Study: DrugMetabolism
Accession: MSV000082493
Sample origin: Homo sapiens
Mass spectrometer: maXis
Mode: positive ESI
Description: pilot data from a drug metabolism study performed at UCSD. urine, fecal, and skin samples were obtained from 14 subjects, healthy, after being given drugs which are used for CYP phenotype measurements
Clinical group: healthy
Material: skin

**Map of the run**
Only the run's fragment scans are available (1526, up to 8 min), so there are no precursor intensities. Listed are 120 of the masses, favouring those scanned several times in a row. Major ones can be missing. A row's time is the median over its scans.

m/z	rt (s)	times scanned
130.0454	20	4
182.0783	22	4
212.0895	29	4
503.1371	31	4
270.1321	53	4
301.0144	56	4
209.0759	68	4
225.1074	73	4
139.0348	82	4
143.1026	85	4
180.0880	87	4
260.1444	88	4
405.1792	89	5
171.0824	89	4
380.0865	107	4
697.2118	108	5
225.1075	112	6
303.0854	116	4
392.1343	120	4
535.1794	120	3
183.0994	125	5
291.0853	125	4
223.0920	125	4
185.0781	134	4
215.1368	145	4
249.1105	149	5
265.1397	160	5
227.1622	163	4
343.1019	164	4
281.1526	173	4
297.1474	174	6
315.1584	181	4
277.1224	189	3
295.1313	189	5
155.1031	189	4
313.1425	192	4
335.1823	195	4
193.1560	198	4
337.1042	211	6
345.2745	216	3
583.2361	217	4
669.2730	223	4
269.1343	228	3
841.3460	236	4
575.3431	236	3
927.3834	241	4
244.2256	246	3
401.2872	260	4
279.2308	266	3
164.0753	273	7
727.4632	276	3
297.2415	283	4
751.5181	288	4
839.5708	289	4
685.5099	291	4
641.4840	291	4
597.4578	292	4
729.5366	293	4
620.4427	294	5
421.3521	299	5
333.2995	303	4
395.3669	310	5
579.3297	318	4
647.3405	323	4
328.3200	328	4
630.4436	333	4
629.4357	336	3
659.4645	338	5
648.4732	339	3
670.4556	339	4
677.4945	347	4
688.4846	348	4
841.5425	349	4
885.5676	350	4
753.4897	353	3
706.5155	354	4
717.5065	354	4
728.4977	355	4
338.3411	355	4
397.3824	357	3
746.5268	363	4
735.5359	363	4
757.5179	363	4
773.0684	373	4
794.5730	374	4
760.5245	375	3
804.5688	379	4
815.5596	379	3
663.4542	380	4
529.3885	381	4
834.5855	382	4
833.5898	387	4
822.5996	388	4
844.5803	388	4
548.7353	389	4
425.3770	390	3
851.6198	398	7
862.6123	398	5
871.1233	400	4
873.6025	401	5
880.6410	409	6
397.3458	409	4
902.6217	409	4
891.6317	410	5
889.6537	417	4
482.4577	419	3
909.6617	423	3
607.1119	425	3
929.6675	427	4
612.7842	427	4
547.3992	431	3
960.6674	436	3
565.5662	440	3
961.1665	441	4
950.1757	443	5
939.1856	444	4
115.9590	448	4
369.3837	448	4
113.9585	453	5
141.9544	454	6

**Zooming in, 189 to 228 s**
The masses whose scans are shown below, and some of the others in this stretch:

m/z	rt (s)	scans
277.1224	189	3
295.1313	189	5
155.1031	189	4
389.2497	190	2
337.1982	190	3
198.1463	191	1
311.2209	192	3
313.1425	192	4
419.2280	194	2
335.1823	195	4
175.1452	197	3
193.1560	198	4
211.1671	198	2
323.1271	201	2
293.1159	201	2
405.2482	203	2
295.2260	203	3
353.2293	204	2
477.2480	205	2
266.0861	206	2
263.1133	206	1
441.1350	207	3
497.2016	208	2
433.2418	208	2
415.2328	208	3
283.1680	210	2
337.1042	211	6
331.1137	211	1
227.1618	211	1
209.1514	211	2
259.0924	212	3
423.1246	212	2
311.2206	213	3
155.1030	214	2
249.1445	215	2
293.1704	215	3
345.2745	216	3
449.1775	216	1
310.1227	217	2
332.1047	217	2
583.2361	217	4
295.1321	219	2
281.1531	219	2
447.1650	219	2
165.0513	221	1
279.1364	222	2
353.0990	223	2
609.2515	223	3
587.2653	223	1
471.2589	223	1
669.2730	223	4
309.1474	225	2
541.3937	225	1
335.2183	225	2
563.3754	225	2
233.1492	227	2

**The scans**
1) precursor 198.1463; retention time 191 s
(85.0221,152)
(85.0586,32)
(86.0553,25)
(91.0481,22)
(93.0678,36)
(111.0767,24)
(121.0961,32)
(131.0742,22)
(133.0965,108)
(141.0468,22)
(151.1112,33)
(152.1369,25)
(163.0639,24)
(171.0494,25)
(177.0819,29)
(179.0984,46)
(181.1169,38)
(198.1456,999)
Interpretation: Formula: undetermined. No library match.

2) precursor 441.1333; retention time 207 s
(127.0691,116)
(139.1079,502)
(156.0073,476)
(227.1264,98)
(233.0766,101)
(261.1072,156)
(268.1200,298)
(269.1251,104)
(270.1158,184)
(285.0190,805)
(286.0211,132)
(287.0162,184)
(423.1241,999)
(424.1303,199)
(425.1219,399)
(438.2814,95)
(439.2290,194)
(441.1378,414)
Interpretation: Tentative composition C19H26ClN4O4S+. Confidence 0.61.
Annotated peaks:
- 268.1200 C13H19ClN3O+
- 270.1158 C13H20NO3S+
- 285.0190 C10H10ClN4O2S+
- 423.1241 C19H24ClN4O3S+
- 441.1378 C19H26ClN4O4S+ (precursor)

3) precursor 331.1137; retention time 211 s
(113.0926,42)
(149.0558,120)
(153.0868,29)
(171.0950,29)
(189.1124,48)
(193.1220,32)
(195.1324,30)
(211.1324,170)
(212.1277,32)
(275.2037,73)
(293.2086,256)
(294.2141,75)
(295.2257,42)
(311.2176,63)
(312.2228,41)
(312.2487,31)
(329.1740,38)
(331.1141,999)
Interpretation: Tentative composition C16H20NaO6+. A better scan would help confirm this.

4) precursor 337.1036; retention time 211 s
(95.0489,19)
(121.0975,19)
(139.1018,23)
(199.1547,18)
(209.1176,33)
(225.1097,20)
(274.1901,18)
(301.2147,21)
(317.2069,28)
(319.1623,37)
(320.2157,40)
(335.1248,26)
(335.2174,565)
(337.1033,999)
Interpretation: Tentative composition C18H18NaO5+. Another ion of the same compound would help confirm this.

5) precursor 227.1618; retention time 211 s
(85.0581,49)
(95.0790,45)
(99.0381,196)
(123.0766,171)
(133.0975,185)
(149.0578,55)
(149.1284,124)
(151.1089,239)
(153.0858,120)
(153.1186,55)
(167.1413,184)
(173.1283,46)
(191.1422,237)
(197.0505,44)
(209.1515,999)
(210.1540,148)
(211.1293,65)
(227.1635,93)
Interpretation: Tentative composition C13H23O3+. Confidence 0.58.
Annotated peaks:
- 167.1413 C11H19O+
- 191.1422 C13H19O+
- 209.1515 C13H21O2+
- 227.1635 C13H23O3+ (precursor)

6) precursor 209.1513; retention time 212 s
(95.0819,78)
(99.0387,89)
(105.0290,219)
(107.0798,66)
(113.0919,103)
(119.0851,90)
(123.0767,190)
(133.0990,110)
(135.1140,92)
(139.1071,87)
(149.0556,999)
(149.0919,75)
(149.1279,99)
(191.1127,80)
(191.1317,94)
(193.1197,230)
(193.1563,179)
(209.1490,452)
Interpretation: Tentative composition C13H21O2+. A better scan would help confirm this. Much of the strong signal is not assigned to this ion.

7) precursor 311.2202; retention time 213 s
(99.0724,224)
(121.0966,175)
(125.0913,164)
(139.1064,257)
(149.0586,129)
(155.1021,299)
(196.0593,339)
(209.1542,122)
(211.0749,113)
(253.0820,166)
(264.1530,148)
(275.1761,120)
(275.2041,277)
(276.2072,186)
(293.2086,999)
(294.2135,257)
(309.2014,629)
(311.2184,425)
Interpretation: The ion is C18H31O4+. A better scan would help confirm this. Much of the strong signal is not assigned to this ion.

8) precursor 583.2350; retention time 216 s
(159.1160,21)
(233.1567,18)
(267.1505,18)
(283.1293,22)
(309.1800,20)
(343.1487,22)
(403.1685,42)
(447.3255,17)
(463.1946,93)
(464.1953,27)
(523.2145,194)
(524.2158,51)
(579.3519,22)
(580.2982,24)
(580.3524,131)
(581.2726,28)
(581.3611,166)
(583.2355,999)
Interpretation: Tentative composition C26H40NaO13+. A better scan would help confirm this.

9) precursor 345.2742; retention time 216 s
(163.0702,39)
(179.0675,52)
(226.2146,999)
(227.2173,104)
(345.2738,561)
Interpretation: [M+H]+ of C18H36N2O4; a weak lead is CCCCCCCCCCCC(=O)NCCN(CCO)CC(=O)O or something close to it. Confidence 0.70.
Annotated peaks:
- 226.2146 C14H28NO+
- 345.2738 C18H37N2O4+ (precursor)

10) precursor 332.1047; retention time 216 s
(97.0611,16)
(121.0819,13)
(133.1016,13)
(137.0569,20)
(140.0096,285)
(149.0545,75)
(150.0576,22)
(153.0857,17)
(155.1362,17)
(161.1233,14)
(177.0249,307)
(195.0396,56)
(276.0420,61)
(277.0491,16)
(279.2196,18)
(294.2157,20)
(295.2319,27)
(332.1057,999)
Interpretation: C12H24NNaO4PS+; most likely C12H24NO4PS as [M+Na]+. No structure assigned. Another ion of the same compound would help confirm this. Confidence 0.77.
Annotated peaks:
- 97.0611 C4H10NaO+
- 133.1016 C10H13+
- 276.0420 C8H16NNaO4PS+
- 332.1057 C12H24NNaO4PS+ (precursor)

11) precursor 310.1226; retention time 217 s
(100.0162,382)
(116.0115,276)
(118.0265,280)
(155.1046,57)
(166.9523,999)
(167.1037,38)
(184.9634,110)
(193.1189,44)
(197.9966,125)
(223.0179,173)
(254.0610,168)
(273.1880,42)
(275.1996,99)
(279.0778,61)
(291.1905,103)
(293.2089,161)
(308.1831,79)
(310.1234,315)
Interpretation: Appears at about the same time as scan 10, and the two masses fit one molecule, C12H24NO4PS, as [M+Na]+ there and [M+H]+ here. That would make the ion C12H25NO4PS+.
Annotated peaks:
- 118.0265 C7H4NO+
- 197.9966 C4H9NO4PS+
- 223.0179 C7H12O4PS+
- 254.0610 C8H17NO4PS+
- 279.0778 C11H20O4PS+
- 310.1234 C12H25NO4PS+ (precursor)

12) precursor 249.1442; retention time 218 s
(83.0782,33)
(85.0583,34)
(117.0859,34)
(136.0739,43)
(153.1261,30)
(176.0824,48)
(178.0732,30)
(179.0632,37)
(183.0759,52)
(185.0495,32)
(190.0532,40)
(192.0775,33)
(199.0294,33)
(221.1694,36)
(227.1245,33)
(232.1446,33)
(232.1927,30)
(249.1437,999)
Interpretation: Tentative composition C13H22NaO3+. Another ion of the same compound would help confirm this.

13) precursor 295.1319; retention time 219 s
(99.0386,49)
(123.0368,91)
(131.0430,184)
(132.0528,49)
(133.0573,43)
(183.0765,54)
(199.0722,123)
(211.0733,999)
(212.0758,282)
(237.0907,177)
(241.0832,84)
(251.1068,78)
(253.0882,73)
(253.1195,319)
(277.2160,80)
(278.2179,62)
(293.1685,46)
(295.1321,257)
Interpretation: Tentative composition C19H19O3+. Confidence 0.58.
Annotated peaks:
- 211.0733 C14H11O2+
- 237.0907 C16H13O2+
- 241.0832 C15H13O3+
- 251.1068 C17H15O2+
- 253.1195 C17H17O2+
- 295.1321 C19H19O3+ (precursor)

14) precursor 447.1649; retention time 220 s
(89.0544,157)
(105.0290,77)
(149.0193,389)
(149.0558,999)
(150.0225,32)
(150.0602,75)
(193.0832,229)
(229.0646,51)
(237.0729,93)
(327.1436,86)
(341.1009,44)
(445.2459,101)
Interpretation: Tentative composition C23H27O9+. A better scan would help confirm this. Much of the strong signal is not assigned to this ion.

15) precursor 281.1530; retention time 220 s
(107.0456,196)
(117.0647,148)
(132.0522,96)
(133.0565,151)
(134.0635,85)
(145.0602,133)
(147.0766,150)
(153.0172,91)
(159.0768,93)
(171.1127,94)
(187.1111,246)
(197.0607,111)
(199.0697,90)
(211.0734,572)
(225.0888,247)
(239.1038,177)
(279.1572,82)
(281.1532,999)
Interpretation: Tentative composition C19H21O2+.

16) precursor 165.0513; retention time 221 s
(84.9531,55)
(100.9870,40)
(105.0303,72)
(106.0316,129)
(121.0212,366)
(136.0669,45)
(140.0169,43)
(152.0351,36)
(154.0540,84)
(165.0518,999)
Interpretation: Tentative composition C7H10NaO3+. A better scan would help confirm this.

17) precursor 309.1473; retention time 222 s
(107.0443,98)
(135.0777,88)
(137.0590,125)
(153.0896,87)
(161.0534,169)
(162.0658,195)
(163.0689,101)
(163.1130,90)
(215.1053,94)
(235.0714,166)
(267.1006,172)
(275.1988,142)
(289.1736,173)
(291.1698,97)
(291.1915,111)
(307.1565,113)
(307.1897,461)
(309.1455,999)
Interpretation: The ion is C20H21O3+. A better scan would help confirm this.

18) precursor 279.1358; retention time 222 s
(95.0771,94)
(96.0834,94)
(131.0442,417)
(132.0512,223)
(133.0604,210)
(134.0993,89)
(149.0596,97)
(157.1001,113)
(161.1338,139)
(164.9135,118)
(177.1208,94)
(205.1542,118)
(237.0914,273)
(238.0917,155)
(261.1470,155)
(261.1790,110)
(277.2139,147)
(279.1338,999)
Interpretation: Tentative composition C19H19O2+. A better scan would help confirm this.

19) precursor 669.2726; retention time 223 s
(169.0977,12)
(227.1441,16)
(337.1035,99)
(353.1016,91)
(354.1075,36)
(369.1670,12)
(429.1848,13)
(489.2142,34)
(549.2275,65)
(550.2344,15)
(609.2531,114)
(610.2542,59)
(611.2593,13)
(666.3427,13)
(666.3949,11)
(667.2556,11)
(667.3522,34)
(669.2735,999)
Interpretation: Tentative composition C30H46NaO15+. Confidence 0.69.
Annotated peaks:
- 227.1441 C16H19O+
- 369.1670 C20H26NaO5+
- 429.1848 C22H30NaO7+
- 489.2142 C19H37O14+
- 669.2735 C30H46NaO15+ (precursor)

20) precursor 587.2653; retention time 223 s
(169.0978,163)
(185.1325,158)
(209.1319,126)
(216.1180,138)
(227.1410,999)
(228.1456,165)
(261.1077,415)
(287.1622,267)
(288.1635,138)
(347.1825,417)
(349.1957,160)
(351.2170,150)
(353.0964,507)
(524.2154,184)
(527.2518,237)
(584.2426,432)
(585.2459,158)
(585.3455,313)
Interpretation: Tentative composition C28H43O13+. Another ion of the same compound would help confirm this.

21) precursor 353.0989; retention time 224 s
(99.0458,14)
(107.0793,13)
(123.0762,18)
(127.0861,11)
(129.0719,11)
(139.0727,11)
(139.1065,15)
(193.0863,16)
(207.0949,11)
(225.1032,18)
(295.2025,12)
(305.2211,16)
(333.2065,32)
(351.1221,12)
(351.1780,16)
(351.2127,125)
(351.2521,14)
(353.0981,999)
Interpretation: The ion is C18H18NaO6+. Another ion of the same compound would help confirm this.

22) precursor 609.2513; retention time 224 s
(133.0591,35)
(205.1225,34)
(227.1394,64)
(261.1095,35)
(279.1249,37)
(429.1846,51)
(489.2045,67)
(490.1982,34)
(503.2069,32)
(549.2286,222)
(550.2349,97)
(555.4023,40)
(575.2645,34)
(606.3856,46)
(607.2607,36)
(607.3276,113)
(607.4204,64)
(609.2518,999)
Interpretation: Tentative composition C28H42NaO13+. Confidence 0.59.
Annotated peaks:
- 205.1225 C13H17O2+
- 227.1394 C14H20NaO+
- 429.1846 C22H30NaO7+
- 549.2286 C26H38NaO11+
- 609.2518 C28H42NaO13+ (precursor)

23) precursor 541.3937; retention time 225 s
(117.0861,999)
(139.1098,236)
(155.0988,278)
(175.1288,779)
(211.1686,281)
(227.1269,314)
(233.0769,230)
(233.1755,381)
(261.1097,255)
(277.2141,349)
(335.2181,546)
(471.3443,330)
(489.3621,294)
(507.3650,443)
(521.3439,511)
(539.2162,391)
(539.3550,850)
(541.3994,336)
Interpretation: Tentative composition C27H57O10+. A better scan would help confirm this. Much of the strong signal is not assigned to this ion.

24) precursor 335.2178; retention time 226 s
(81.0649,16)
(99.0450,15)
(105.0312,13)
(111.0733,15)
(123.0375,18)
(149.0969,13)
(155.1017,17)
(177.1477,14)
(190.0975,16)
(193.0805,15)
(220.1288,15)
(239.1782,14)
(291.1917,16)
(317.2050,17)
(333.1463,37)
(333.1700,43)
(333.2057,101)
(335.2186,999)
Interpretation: Tentative composition C20H31O4+. A better scan would help confirm this.

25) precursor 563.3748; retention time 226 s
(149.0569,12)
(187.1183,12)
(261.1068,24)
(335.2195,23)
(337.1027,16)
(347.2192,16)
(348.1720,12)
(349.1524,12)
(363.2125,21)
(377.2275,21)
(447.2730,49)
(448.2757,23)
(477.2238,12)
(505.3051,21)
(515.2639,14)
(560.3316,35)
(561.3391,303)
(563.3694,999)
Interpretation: Tentative composition C27H56NaO10+. Another ion of the same compound would help confirm this.

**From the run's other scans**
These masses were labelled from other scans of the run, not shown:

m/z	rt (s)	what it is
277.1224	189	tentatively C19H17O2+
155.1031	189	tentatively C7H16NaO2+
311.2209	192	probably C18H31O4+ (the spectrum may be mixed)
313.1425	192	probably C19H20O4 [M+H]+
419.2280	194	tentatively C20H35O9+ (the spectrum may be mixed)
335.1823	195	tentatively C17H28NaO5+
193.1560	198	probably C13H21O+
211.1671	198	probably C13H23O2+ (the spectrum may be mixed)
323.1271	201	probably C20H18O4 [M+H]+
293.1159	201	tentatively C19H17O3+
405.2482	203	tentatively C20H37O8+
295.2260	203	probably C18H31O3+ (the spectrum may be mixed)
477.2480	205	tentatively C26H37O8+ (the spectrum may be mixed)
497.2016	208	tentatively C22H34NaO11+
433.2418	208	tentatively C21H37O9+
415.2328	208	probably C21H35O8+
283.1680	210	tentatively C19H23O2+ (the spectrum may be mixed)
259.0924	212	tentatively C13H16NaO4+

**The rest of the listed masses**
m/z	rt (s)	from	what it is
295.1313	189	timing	probably [M+H-H2O]+ of the molecule that gives 313.1425 (C19H20O4)
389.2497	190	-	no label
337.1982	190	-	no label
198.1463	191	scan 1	no label
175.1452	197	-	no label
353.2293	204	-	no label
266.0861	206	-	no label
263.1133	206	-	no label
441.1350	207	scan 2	tentatively C19H26ClN4O4S+
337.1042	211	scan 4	tentatively C18H18NaO5+
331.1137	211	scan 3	tentatively C16H20NaO6+
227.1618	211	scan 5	tentatively C13H23O3+
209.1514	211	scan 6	tentatively C13H21O2+ (the spectrum may be mixed)
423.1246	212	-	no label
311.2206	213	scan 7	probably C18H31O4+ (the spectrum may be mixed)
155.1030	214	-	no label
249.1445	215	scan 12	tentatively C13H22NaO3+
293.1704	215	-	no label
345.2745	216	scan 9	tentatively CCCCCCCCCCCC(=O)NCCN(CCO)CC(=O)O or an isomer, C18H36N2O4 [M+H]+, usually a lab contaminant
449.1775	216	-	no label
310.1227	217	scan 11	probably C12H24NO4PS [M+H]+
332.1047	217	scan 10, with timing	probably [M+Na]+ of the molecule that gives 310.1227 (C12H24NO4PS)
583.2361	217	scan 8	tentatively C26H40NaO13+
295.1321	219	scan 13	tentatively C19H19O3+
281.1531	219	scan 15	tentatively C19H21O2+
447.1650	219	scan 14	tentatively C23H27O9+ (the spectrum may be mixed)
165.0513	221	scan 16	tentatively C7H10NaO3+
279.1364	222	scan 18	tentatively C19H19O2+
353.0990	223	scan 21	probably C18H18NaO6+
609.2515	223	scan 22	tentatively C28H42NaO13+
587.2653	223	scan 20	tentatively C28H43O13+
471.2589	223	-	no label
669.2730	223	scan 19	tentatively C30H46NaO15+
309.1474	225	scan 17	probably C20H21O3+
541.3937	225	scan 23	tentatively C27H57O10+ (the spectrum may be mixed)
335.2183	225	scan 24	tentatively C20H31O4+
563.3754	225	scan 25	tentatively C27H56NaO10+
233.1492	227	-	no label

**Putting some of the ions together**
- At 192 s, 2 masses probably come from one molecule, C19H20O4: 313.1425 [M+H]+ and 295.1313 [M+H-H2O]+.
- At 217 s, 2 masses probably come from one molecule, C12H24NO4PS: 310.1227 [M+H]+ and 332.1047 [M+Na]+.